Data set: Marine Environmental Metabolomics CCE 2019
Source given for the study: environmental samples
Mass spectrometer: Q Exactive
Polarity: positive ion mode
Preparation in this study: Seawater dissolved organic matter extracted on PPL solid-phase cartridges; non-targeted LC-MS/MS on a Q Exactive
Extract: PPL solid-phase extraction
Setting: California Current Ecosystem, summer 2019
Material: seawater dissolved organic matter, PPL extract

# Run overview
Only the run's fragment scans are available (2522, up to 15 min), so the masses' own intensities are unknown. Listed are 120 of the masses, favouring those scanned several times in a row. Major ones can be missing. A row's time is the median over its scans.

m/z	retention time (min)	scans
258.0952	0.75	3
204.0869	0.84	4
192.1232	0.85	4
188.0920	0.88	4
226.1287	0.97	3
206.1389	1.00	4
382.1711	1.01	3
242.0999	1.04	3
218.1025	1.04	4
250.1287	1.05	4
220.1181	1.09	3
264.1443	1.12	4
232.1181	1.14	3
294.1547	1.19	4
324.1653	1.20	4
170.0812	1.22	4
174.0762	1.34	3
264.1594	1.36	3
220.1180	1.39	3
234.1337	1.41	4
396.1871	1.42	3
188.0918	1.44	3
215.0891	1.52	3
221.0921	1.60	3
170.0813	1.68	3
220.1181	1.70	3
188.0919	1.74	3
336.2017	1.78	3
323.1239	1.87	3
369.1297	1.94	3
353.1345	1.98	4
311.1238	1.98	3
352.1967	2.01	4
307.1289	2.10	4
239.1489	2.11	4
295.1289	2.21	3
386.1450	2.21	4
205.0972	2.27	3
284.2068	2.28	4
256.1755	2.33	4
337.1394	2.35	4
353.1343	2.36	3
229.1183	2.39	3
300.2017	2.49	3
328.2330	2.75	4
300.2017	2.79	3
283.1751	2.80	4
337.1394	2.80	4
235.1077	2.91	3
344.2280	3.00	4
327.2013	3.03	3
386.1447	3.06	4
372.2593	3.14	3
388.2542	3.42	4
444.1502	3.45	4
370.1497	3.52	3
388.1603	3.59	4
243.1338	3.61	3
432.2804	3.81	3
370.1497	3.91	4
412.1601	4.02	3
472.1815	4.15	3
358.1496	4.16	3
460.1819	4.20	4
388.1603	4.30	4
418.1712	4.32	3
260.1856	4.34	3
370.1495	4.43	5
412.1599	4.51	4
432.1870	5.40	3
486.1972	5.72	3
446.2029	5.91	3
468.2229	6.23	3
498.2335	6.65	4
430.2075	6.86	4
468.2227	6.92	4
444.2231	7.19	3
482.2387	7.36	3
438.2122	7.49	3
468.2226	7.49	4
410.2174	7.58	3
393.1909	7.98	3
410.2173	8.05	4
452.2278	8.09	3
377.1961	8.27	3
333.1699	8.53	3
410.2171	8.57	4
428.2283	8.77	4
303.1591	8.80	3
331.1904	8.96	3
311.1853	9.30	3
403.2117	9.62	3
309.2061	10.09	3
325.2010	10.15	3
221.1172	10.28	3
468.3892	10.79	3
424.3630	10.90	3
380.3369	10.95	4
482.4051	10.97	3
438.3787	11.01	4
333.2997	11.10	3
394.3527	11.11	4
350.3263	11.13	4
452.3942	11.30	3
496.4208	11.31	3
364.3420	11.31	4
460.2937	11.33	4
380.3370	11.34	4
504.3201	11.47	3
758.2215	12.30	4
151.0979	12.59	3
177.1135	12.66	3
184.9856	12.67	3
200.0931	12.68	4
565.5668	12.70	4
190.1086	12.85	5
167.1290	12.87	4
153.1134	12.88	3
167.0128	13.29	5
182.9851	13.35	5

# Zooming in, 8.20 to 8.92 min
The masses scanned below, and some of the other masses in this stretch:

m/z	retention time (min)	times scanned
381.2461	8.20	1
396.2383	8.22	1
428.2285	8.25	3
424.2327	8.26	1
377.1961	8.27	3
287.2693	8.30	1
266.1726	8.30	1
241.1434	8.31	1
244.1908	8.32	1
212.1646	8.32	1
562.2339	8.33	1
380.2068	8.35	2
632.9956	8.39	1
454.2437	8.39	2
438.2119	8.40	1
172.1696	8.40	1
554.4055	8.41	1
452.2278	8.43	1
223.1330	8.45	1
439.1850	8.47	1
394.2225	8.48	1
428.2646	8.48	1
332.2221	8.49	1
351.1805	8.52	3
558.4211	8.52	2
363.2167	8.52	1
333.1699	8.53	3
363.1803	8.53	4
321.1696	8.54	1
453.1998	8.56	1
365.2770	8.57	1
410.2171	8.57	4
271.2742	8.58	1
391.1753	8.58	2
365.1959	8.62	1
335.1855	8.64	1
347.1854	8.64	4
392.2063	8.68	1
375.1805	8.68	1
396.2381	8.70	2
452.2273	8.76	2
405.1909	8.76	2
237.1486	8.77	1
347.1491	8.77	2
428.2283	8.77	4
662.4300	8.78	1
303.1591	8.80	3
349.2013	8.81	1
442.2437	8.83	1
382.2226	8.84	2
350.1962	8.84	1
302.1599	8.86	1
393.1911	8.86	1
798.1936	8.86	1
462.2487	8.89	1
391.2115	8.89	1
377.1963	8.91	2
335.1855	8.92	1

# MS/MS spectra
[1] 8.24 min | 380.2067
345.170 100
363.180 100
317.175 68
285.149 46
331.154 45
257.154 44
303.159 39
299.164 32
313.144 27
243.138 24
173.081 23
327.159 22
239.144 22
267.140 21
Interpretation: Ion C20H30NO6+, likely [M+NH4]+ of C20H26O6; structure open.
Fragment ions:
- 363.180 = C20H27O6+ (NH3 lost)
- 345.170 = C20H25O5+ (H2O + NH3 lost)
- 331.154 = C19H23O5+
- 327.159 = C20H23O4+ (2 H2O + NH3 lost)
- 317.175 = C19H25O4+ (CH5NO2 lost)
- 313.144 = C19H21O4+
- 303.159 = C18H23O4+ (C2H7NO2 lost)
- 299.164 = C19H23O3+
- 285.149 = C18H21O3+
- 257.154 = C17H21O2+
- 243.138 = C16H19O2+
- 239.144 = C17H19O+
- 173.081 = C8H13O4+

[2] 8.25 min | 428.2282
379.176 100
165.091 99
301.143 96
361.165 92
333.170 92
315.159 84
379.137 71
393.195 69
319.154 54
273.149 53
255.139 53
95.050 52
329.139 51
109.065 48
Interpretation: Ion C21H34NO8+, likely [M+NH4]+ of C21H30O8; structure open.
Fragment ions:
- 379.176 = C20H27O7+
- 361.165 = C20H25O6+
- 333.170 = C19H25O5+
- 329.139 = C19H21O5+
- 319.154 = C18H23O5+
- 315.159 = C19H23O4+
- 301.143 = C18H21O4+
- 165.091 = C10H13O2+
- 109.065 = C7H9O+
- 95.050 = C6H7O+

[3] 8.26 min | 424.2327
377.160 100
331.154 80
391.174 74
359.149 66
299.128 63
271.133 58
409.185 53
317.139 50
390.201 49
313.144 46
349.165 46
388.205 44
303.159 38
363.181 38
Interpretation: Tentative composition C22H34NO7+.

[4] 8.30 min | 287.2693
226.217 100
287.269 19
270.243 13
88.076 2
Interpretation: Ion C16H35N2O2+, likely [M+H]+ of C16H34N2O2; structure open.
Fragment ions:
- 287.269 = C16H35N2O2+ precursor
- 270.243 = C16H32NO2+ (NH3 lost)
- 226.217 = C14H28NO+ (C2H7NO lost)
Structure candidates for C16H34N2O2 [M+H]+, most likely first:
- N-[2-(2-hydroxyethylamino)ethyl]dodecanamide, CCCCCCCCCCCC(=O)NCCNCCO, p=0.23
- something else, p=0.77

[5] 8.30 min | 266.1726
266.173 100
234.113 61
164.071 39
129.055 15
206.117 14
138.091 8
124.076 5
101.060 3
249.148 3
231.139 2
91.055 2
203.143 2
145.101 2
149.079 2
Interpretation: Ion formula C13H25NNaO3+; adduct and structure open. This ion alone may not settle the call.

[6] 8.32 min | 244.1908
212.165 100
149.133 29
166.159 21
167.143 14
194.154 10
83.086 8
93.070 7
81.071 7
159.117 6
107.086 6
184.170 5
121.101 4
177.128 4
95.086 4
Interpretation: Ion C13H26NO3+, likely [M+H]+ of C13H25NO3; structure open. Class: Fatty Acyls.
Fragment ions:
- 212.165 = C12H22NO2+ (CH4O lost)
- 194.154 = C12H20NO+
- 184.170 = C11H22NO+ (C2H4O2 lost)
- 177.128 = C12H17O+
- 167.143 = C11H19O+ (C2H7NO2 lost)
- 166.159 = C11H20N+ (C2H6O3 lost)
- 159.117 = C12H15+
- 149.133 = C11H17+
- 121.101 = C9H13+
- 107.086 = C8H11+
- 95.086 = C7H11+
- 93.070 = C7H9+
- 83.086 = C6H11+
- 81.071 = C6H9+

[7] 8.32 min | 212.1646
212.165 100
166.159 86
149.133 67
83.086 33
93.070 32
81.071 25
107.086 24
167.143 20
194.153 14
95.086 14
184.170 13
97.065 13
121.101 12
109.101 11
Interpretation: Ion formula C12H22NO2+; adduct and structure open.
Fragment ions:
- 212.165 = C12H22NO2+ precursor
- 184.170 = C11H22NO+ (CO lost)
- 167.143 = C11H19O+ (CH3NO lost)
- 166.159 = C11H20N+ (CH2O2 lost)
- 149.133 = C11H17+ (CH5NO2 lost)
- 121.101 = C9H13+ (C3H9NO2 lost)
- 109.101 = C8H13+
- 107.086 = C8H11+
- 97.065 = C6H9O+
- 95.086 = C7H11+
- 93.070 = C7H9+
- 83.086 = C6H11+
- 81.071 = C6H9+

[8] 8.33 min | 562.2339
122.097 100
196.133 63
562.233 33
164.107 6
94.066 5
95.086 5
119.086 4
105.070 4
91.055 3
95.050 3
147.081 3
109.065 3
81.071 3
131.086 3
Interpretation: Tentative formulas, best first: C21H40NO16+, score 0.86; C34H32N3O5+, score 0.12. Assuming C21H40NO16+: assigned ions: 196.133 C11H18NO2+, 164.107 C10H14NO+, 122.097 C8H12N+, 119.086 C9H11+, 95.086 C7H11+, 94.066 C6H8N+.

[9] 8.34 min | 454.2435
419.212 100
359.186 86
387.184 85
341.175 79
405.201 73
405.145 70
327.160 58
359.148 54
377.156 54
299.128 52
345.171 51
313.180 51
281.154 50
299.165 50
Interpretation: Ion formula C23H36NO8+; adduct and structure open.

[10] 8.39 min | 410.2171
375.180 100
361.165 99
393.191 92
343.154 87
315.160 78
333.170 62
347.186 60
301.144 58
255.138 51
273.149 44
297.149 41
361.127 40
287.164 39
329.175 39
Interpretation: Ion C21H32NO7+, likely [M+NH4]+ of C21H28O7; structure open.
Fragment ions:
- 393.191 = C21H29O7+ (NH3 lost)
- 375.180 = C21H27O6+ (H2O + NH3 lost)
- 361.165 = C20H25O6+
- 347.186 = C20H27O5+ (CH5NO2 lost)
- 343.154 = C20H23O5+
- 333.170 = C19H25O5+ (C2H7NO2 lost)
- 329.175 = C20H25O4+
- 315.160 = C19H23O4+
- 301.144 = C18H21O4+
- 297.149 = C19H21O3+
- 287.164 = C18H23O3+
- 273.149 = C17H21O3+

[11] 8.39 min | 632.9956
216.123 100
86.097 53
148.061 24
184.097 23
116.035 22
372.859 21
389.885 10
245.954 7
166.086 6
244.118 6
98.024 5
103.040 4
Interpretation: Fragments with one fitting formula: 116.035 C4H6NO3+, 86.097 C5H12N+. Often a marker: 86.097 (leucine or isoleucine immonium); isomers are possible.

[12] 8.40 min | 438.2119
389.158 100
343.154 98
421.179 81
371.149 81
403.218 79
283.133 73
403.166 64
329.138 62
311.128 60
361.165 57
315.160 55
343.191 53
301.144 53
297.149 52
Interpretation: Tentative composition C22H32NO8+. This ion alone may not settle the call.
Fragment ions:
- 361.165 = C20H25O6+ (C2H7NO2 lost)
- 343.191 = C21H27O4+ (CH5NO4 lost)
- 343.154 = C20H23O5+
- 315.160 = C19H23O4+
- 311.128 = C19H19O4+
- 301.144 = C18H21O4+
- 297.149 = C19H21O3+

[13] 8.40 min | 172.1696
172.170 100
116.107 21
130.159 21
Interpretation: Ion C10H22NO+, likely [M+H]+ of C10H21NO; structure open. Class: Carboxylic acids and derivatives.
Fragment ions:
- 172.170 = C10H22NO+ precursor
- 130.159 = C8H20N+ (C2H2O lost)
- 116.107 = C6H14NO+ (C4H8 lost)
Structure candidates for C10H21NO [M+H]+, most likely first:
- N,N-Dibutylacetamide, CCCCN(CCCC)C(C)=O, p=0.39
- something else, p=0.61

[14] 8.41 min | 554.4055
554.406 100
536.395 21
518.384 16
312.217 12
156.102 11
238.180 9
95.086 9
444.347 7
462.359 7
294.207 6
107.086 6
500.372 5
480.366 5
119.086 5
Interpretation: Ion C31H56NO7+, likely [M+H]+ of C31H55NO7; structure open.
Fragment ions:
- 554.406 = C31H56NO7+ precursor
- 536.395 = C31H54NO6+ (H2O lost)
- 518.384 = C31H52NO5+ (2 H2O lost)
- 462.359 = C28H48NO4+ (C3H8O3 lost)
- 444.347 = C28H46NO3+
- 294.207 = C17H28NO3+
- 238.180 = C14H24NO2+
- 156.102 = C8H14NO2+
- 119.086 = C9H11+
- 107.086 = C8H11+
- 95.086 = C7H11+

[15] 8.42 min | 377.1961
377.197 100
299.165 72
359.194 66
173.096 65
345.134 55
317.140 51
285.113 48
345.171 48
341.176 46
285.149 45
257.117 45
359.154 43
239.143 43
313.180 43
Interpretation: Ion C21H29O6+, likely [M+H]+ of C21H28O6; structure open. Class: Prenol lipids.
Fragment ions:
- 377.197 = C21H29O6+ precursor
- 345.171 = C20H25O5+ (CH4O lost)
- 341.176 = C21H25O4+ (2 H2O lost)
- 317.140 = C18H21O5+ (C3H8O lost)
- 313.180 = C20H25O3+ (CH2O2 + H2O lost)
- 299.165 = C19H23O3+ (C2H6O3 lost)
- 285.149 = C18H21O3+ (C3H8O3 lost)
- 257.117 = C16H17O3+
- 239.143 = C17H19O+
- 173.096 = C12H13O+
Structure candidates for C21H28O6 [M+H]+, most likely first:
- COC1=C(C)C2CC(=O)OC3CC4C(C)CC(=O)C(O)C4(C)C(C1=O)C32C, p=0.16
- COC1OCC23CCCC1(C)C2CC(O)C1=C3C(=O)C(O)=C(C(C)C)C1=O, p=0.03
- something else, p=0.81

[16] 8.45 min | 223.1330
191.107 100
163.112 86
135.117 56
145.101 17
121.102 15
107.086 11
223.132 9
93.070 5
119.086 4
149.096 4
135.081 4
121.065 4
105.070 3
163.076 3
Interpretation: Ion formula C13H19O3+; adduct and structure open.
Fragment ions:
- 223.132 = C13H19O3+ precursor
- 191.107 = C12H15O2+ (CH4O lost)
- 163.112 = C11H15O+ (C2H4O2 lost)
- 149.096 = C10H13O+ (C3H6O2 lost)
- 145.101 = C11H13+ (C2H6O3 lost)
- 135.117 = C10H15+ (C3H4O3 lost)
- 135.081 = C9H11O+ (C4H8O2 lost)
- 121.102 = C9H13+
- 121.065 = C8H9O+
- 119.086 = C9H11+
- 107.086 = C8H11+
- 93.070 = C7H9+

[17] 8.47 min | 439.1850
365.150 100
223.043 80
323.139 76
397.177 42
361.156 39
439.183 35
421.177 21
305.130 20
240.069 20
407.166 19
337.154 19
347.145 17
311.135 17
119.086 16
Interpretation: Ion C24H27N2O6+, likely [M+H]+ of C24H26N2O6; structure open.
Fragment ions:
- 439.183 = C24H27N2O6+ precursor
- 421.177 = C24H25N2O5+ (H2O lost)
- 397.177 = C22H25N2O5+ (C2H2O lost)
- 365.150 = C21H21N2O4+ (C3H6O2 lost)
- 361.156 = C22H21N2O3+ (C2H6O3 lost)
- 323.139 = C19H19N2O3+
- 305.130 = C19H17N2O2+
- 119.086 = C9H11+

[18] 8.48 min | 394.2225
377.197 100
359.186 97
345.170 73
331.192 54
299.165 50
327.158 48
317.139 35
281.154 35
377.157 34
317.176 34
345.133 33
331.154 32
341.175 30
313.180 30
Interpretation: Ion C21H32NO6+, likely [M+NH4]+ of C21H28O6; structure open.
Fragment ions:
- 377.197 = C21H29O6+ (NH3 lost)
- 359.186 = C21H27O5+ (H2O + NH3 lost)
- 345.170 = C20H25O5+
- 341.175 = C21H25O4+ (2 H2O + NH3 lost)
- 331.192 = C20H27O4+ (CH5NO2 lost)
- 317.176 = C19H25O4+ (C2H7NO2 lost)
- 317.139 = C18H21O5+
- 313.180 = C20H25O3+
- 299.165 = C19H23O3+
- 281.154 = C19H21O2+

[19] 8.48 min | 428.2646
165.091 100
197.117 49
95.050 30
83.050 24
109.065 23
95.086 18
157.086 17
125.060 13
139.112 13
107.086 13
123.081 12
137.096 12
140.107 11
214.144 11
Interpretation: Ion C22H38NO7+, likely [M+H]+ of C22H37NO7; structure open.
Fragment ions:
- 214.144 = C11H20NO3+
- 197.117 = C11H17O3+
- 165.091 = C10H13O2+
- 157.086 = C8H13O3+
- 140.107 = C8H14NO+
- 139.112 = C9H15O+
- 137.096 = C9H13O+
- 125.060 = C7H9O2+
- 123.081 = C8H11O+
- 109.065 = C7H9O+
- 107.086 = C8H11+
- 95.086 = C7H11+
- 95.050 = C6H7O+
- 83.050 = C5H7O+

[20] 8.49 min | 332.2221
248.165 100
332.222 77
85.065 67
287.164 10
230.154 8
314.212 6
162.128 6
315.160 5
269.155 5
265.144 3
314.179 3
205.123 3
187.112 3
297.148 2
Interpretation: Ion formula C20H30NO3+; adduct and structure open.
Fragment ions:
- 332.222 = C20H30NO3+ precursor
- 314.212 = C20H28NO2+ (H2O lost)
- 287.164 = C18H23O3+ (C2H7N lost)
- 269.155 = C18H21O2+
- 248.165 = C15H22NO2+ (C5H8O lost)
- 230.154 = C15H20NO+
- 162.128 = C11H16N+
- 85.065 = C5H9O+

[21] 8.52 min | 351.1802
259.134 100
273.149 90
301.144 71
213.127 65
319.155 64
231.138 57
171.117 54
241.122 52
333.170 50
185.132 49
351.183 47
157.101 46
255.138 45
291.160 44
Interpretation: Ion C19H27O6+, likely [M+H]+ of C19H26O6; structure open.
Fragment ions:
- 351.183 = C19H27O6+ precursor
- 333.170 = C19H25O5+ (H2O lost)
- 319.155 = C18H23O5+ (CH4O lost)
- 301.144 = C18H21O4+
- 291.160 = C17H23O4+ (C2H4O2 lost)
- 273.149 = C17H21O3+ (C2H6O3 lost)
- 259.134 = C16H19O3+ (C3H8O3 lost)
- 255.138 = C17H19O2+
- 241.122 = C16H17O2+
- 231.138 = C15H19O2+
- 213.127 = C15H17O+
- 185.132 = C14H17+
- 171.117 = C13H15+
- 157.101 = C12H13+

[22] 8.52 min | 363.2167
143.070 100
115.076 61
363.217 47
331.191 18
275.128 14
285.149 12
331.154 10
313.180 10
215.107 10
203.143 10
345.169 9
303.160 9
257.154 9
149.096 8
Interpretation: Ion formula C21H31O5+; adduct and structure open.
Fragment ions:
- 363.217 = C21H31O5+ precursor
- 331.191 = C20H27O4+ (CH4O lost)
- 313.180 = C20H25O3+
- 303.160 = C18H23O4+ (C3H8O lost)
- 285.149 = C18H21O3+
- 275.128 = C16H19O4+ (C5H12O lost)
- 257.154 = C17H21O2+
- 215.107 = C14H15O2+
- 203.143 = C14H19O+
- 149.096 = C10H13O+
- 143.070 = C7H11O3+
- 115.076 = C6H11O2+

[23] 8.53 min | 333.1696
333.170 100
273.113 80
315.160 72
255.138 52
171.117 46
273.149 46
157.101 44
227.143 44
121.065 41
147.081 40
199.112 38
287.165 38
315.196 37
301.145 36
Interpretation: Ion formula C19H25O5+; adduct and structure open.
Fragment ions:
- 333.170 = C19H25O5+ precursor
- 315.160 = C19H23O4+ (H2O lost)
- 301.145 = C18H21O4+ (CH4O lost)
- 287.165 = C18H23O3+ (CH2O2 lost)
- 273.149 = C17H21O3+ (C2H4O2 lost)
- 273.113 = C16H17O4+ (C3H8O lost)
- 255.138 = C17H19O2+ (C2H6O3 lost)
- 227.143 = C16H19O+
- 199.112 = C14H15O+
- 171.117 = C13H15+
- 157.101 = C12H13+
- 147.081 = C10H11O+
- 121.065 = C8H9O+

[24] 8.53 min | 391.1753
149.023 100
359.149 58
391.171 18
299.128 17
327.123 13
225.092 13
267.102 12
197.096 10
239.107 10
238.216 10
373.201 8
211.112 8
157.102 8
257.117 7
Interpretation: Ion formula C21H27O7+; adduct and structure open.
Fragment ions:
- 359.149 = C20H23O6+ (CH4O lost)
- 327.123 = C19H19O5+
- 299.128 = C18H19O4+ (C3H8O3 lost)
- 257.117 = C16H17O3+
- 239.107 = C16H15O2+
- 225.092 = C15H13O2+
- 211.112 = C15H15O+
- 197.096 = C14H13O+
- 157.102 = C12H13+
- 149.023 = C8H5O3+

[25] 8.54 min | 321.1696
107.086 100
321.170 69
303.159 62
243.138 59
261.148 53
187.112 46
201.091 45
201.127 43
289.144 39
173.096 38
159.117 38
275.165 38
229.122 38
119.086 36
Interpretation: Ion C18H25O5+, likely [M+H]+ of C18H24O5; structure open.
Fragment ions:
- 321.170 = C18H25O5+ precursor
- 303.159 = C18H23O4+ (H2O lost)
- 289.144 = C17H21O4+ (CH4O lost)
- 275.165 = C17H23O3+ (CH2O2 lost)
- 261.148 = C16H21O3+ (C2H4O2 lost)
- 243.138 = C16H19O2+ (C2H6O3 lost)
- 229.122 = C15H17O2+ (C3H8O3 lost)
- 201.127 = C14H17O+
- 201.091 = C13H13O2+
- 187.112 = C13H15O+
- 173.096 = C12H13O+
- 159.117 = C12H15+
- 119.086 = C9H11+
- 107.086 = C8H11+

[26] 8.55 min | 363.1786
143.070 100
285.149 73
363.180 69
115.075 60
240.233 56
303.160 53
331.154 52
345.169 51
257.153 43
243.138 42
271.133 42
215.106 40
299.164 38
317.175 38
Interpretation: Ion C20H27O6+, likely [M+H]+ of C20H26O6; structure open.
Fragment ions:
- 363.180 = C20H27O6+ precursor
- 317.175 = C19H25O4+ (CH2O2 lost)
- 303.160 = C18H23O4+ (C2H4O2 lost)
- 299.164 = C19H23O3+ (CH2O2 + H2O lost)
- 285.149 = C18H21O3+ (C2H6O3 lost)
- 271.133 = C17H19O3+ (C3H8O3 lost)
- 257.153 = C17H21O2+
- 243.138 = C16H19O2+
- 215.106 = C14H15O2+
- 143.070 = C7H11O3+
- 115.075 = C6H11O2+

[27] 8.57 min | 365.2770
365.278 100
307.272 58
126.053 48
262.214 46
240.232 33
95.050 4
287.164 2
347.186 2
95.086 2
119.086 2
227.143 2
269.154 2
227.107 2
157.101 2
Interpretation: [M+Na]+ of C19H38N2O3: Lauramidopropyl betaine, CCCCCCCCCCCC(=O)NCCC[N+](C)(C)CC(=O)[O-], or an isomer much like it. Class: Carboxylic acids and derivatives.
Fragment ions:
- 365.278 = C19H38N2NaO3+ precursor
- 307.272 = C17H36N2NaO+ (C2H2O2 lost)
- 262.214 = C15H29NNaO+
- 240.232 = C15H30NO+
- 126.053 = C4H9NNaO2+
- 95.050 = C6H7O+

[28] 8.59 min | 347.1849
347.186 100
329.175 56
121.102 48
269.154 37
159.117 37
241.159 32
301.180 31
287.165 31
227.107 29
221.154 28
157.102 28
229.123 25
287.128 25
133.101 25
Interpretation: Ion formula C20H27O5+; adduct and structure open.
Fragment ions:
- 347.186 = C20H27O5+ precursor
- 329.175 = C20H25O4+ (H2O lost)
- 301.180 = C19H25O3+ (CH2O2 lost)
- 287.165 = C18H23O3+ (C2H4O2 lost)
- 287.128 = C17H19O4+ (C3H8O lost)
- 269.154 = C18H21O2+ (C2H6O3 lost)
- 241.159 = C17H21O+
- 229.123 = C15H17O2+
- 227.107 = C15H15O2+
- 221.154 = C14H21O2+
- 159.117 = C12H15+
- 157.102 = C12H13+
- 133.101 = C10H13+
- 121.102 = C9H13+

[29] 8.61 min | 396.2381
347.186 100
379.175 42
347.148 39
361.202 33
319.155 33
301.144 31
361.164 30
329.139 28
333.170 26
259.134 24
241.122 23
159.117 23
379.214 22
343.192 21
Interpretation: Ion C21H34NO6+, likely [M+NH4]+ of C21H30O6; structure open.
Fragment ions:
- 379.214 = C21H31O6+ (NH3 lost)
- 361.202 = C21H29O5+ (H2O + NH3 lost)
- 347.186 = C20H27O5+
- 343.192 = C21H27O4+ (2 H2O + NH3 lost)
- 333.170 = C19H25O5+
- 319.155 = C18H23O5+
- 301.144 = C18H21O4+
- 159.117 = C12H15+

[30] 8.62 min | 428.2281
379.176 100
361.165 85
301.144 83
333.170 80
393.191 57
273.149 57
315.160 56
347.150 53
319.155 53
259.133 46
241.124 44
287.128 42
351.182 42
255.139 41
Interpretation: Ion C21H34NO8+, likely [M+NH4]+ of C21H30O8; structure open.
Fragment ions:
- 393.191 = C21H29O7+ (H2O + NH3 lost)
- 379.176 = C20H27O7+
- 361.165 = C20H25O6+
- 351.182 = C19H27O6+ (C2H7NO2 lost)
- 347.150 = C19H23O6+
- 333.170 = C19H25O5+
- 319.155 = C18H23O5+
- 315.160 = C19H23O4+
- 301.144 = C18H21O4+

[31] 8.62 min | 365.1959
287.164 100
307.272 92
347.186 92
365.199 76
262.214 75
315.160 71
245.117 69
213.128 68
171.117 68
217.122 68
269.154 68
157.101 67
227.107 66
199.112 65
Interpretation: Ion C20H29O6+, likely [M+H]+ of C20H28O6; structure open.
Fragment ions:
- 365.199 = C20H29O6+ precursor
- 347.186 = C20H27O5+ (H2O lost)
- 315.160 = C19H23O4+
- 287.164 = C18H23O3+ (C2H6O3 lost)
- 269.154 = C18H21O2+
- 217.122 = C14H17O2+
- 213.128 = C15H17O+
- 199.112 = C14H15O+
- 171.117 = C13H15+
- 157.101 = C12H13+

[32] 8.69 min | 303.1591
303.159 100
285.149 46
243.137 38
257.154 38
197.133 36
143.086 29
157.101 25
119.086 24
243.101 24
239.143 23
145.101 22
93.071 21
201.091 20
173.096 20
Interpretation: Ion formula C18H23O4+; adduct and structure open.
Fragment ions:
- 303.159 = C18H23O4+ precursor
- 285.149 = C18H21O3+ (H2O lost)
- 257.154 = C17H21O2+ (CH2O2 lost)
- 239.143 = C17H19O+ (CH2O2 + H2O lost)
- 201.091 = C13H13O2+
- 197.133 = C15H17+
- 173.096 = C12H13O+
- 157.101 = C12H13+
- 145.101 = C11H13+
- 143.086 = C11H11+
- 119.086 = C9H11+
- 93.071 = C7H9+

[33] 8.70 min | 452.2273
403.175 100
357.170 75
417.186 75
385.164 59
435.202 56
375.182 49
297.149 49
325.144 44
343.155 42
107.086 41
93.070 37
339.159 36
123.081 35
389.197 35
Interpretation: Ion C23H34NO8+, likely [M+NH4]+ of C23H30O8; structure open.
Fragment ions:
- 435.202 = C23H31O8+ (NH3 lost)
- 403.175 = C22H27O7+
- 389.197 = C22H29O6+ (CH5NO2 lost)
- 375.182 = C21H27O6+ (C2H7NO2 lost)
- 357.170 = C21H25O5+
- 343.155 = C20H23O5+
- 325.144 = C20H21O4+
- 123.081 = C8H11O+
- 107.086 = C8H11+
- 93.070 = C7H9+

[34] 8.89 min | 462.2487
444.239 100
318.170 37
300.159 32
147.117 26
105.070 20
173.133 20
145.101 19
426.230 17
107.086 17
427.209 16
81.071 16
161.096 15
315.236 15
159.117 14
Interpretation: Ion formula C25H36NO7+; adduct and structure open.
Fragment ions:
- 444.239 = C25H34NO6+ (H2O lost)
- 426.230 = C25H32NO5+ (2 H2O lost)
- 318.170 = C18H24NO4+
- 300.159 = C18H22NO3+
- 173.133 = C13H17+
- 161.096 = C11H13O+
- 159.117 = C12H15+
- 147.117 = C11H15+
- 145.101 = C11H13+
- 107.086 = C8H11+
- 105.070 = C8H9+
- 81.071 = C6H9+

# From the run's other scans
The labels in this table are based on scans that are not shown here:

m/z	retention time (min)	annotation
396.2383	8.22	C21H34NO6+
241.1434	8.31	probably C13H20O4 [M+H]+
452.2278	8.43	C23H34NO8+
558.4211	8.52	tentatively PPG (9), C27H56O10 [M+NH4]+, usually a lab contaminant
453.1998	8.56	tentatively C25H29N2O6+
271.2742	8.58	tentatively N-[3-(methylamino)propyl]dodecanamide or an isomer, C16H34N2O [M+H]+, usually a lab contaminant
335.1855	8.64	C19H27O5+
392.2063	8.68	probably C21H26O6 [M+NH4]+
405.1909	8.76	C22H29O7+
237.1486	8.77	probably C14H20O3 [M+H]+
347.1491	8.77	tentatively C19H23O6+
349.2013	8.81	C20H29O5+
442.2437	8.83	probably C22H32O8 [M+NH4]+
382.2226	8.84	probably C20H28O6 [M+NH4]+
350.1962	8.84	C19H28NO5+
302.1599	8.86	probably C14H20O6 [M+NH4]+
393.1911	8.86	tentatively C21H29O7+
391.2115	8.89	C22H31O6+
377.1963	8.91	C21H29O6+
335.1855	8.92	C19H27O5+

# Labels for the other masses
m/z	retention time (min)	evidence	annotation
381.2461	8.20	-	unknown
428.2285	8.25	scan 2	probably C21H30O8 [M+NH4]+
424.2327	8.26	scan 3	tentatively C22H34NO7+
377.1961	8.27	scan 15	probably C21H28O6 [M+H]+
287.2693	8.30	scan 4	probably C16H34N2O2 [M+H]+
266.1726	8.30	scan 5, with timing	probably [M+Na]+ of the molecule that gives 244.1908 (C13H25NO3)
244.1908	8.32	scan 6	probably C13H25NO3 [M+H]+
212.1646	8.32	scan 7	C12H22NO2+
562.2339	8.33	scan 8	unknown
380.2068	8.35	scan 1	probably C20H26O6 [M+NH4]+
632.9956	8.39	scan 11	unknown
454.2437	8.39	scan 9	probably C23H36NO8+
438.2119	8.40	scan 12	tentatively C22H32NO8+
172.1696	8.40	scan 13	probably C10H21NO [M+H]+
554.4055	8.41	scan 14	probably C31H55NO7 [M+H]+
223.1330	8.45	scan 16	C13H19O3+
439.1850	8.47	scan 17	probably C24H26N2O6 [M+H]+
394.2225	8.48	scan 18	probably C21H28O6 [M+NH4]+
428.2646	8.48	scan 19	probably C22H37NO7 [M+H]+
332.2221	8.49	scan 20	C20H30NO3+
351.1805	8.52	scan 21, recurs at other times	probably C19H26O6 [M+H]+ (perhaps background, or a peak's tail)
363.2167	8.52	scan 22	C21H31O5+
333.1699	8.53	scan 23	C19H25O5+
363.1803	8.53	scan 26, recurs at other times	probably C20H26O6 [M+H]+ (perhaps background, or a peak's tail)
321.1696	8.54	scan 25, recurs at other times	probably C18H24O5 [M+H]+ (perhaps background, or a peak's tail)
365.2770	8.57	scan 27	Lauramidopropyl betaine or an isomer, C19H38N2O3 [M+Na]+, usually a lab contaminant
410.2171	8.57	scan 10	probably C21H28O7 [M+NH4]+
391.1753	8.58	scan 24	C21H27O7+
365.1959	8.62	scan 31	probably C20H28O6 [M+H]+
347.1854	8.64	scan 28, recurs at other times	C20H27O5+ (perhaps background, or a peak's tail)
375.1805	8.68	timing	probably [M+H]+ of the molecule that gives 392.2063 (C21H26O6)
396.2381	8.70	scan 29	probably C21H30O6 [M+NH4]+
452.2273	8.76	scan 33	probably C23H30O8 [M+NH4]+
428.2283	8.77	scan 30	probably C21H30O8 [M+NH4]+
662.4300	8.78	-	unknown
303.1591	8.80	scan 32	C18H23O4+
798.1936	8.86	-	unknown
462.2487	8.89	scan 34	C25H36NO7+

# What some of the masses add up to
- At 8.32 min, 2 masses probably come from one molecule, C13H25NO3: 244.1908 [M+H]+ and 266.1726 [M+Na]+.
- At 8.68 min, 2 masses probably come from one molecule, C21H26O6: 392.2063 [M+NH4]+ and 375.1805 [M+H]+.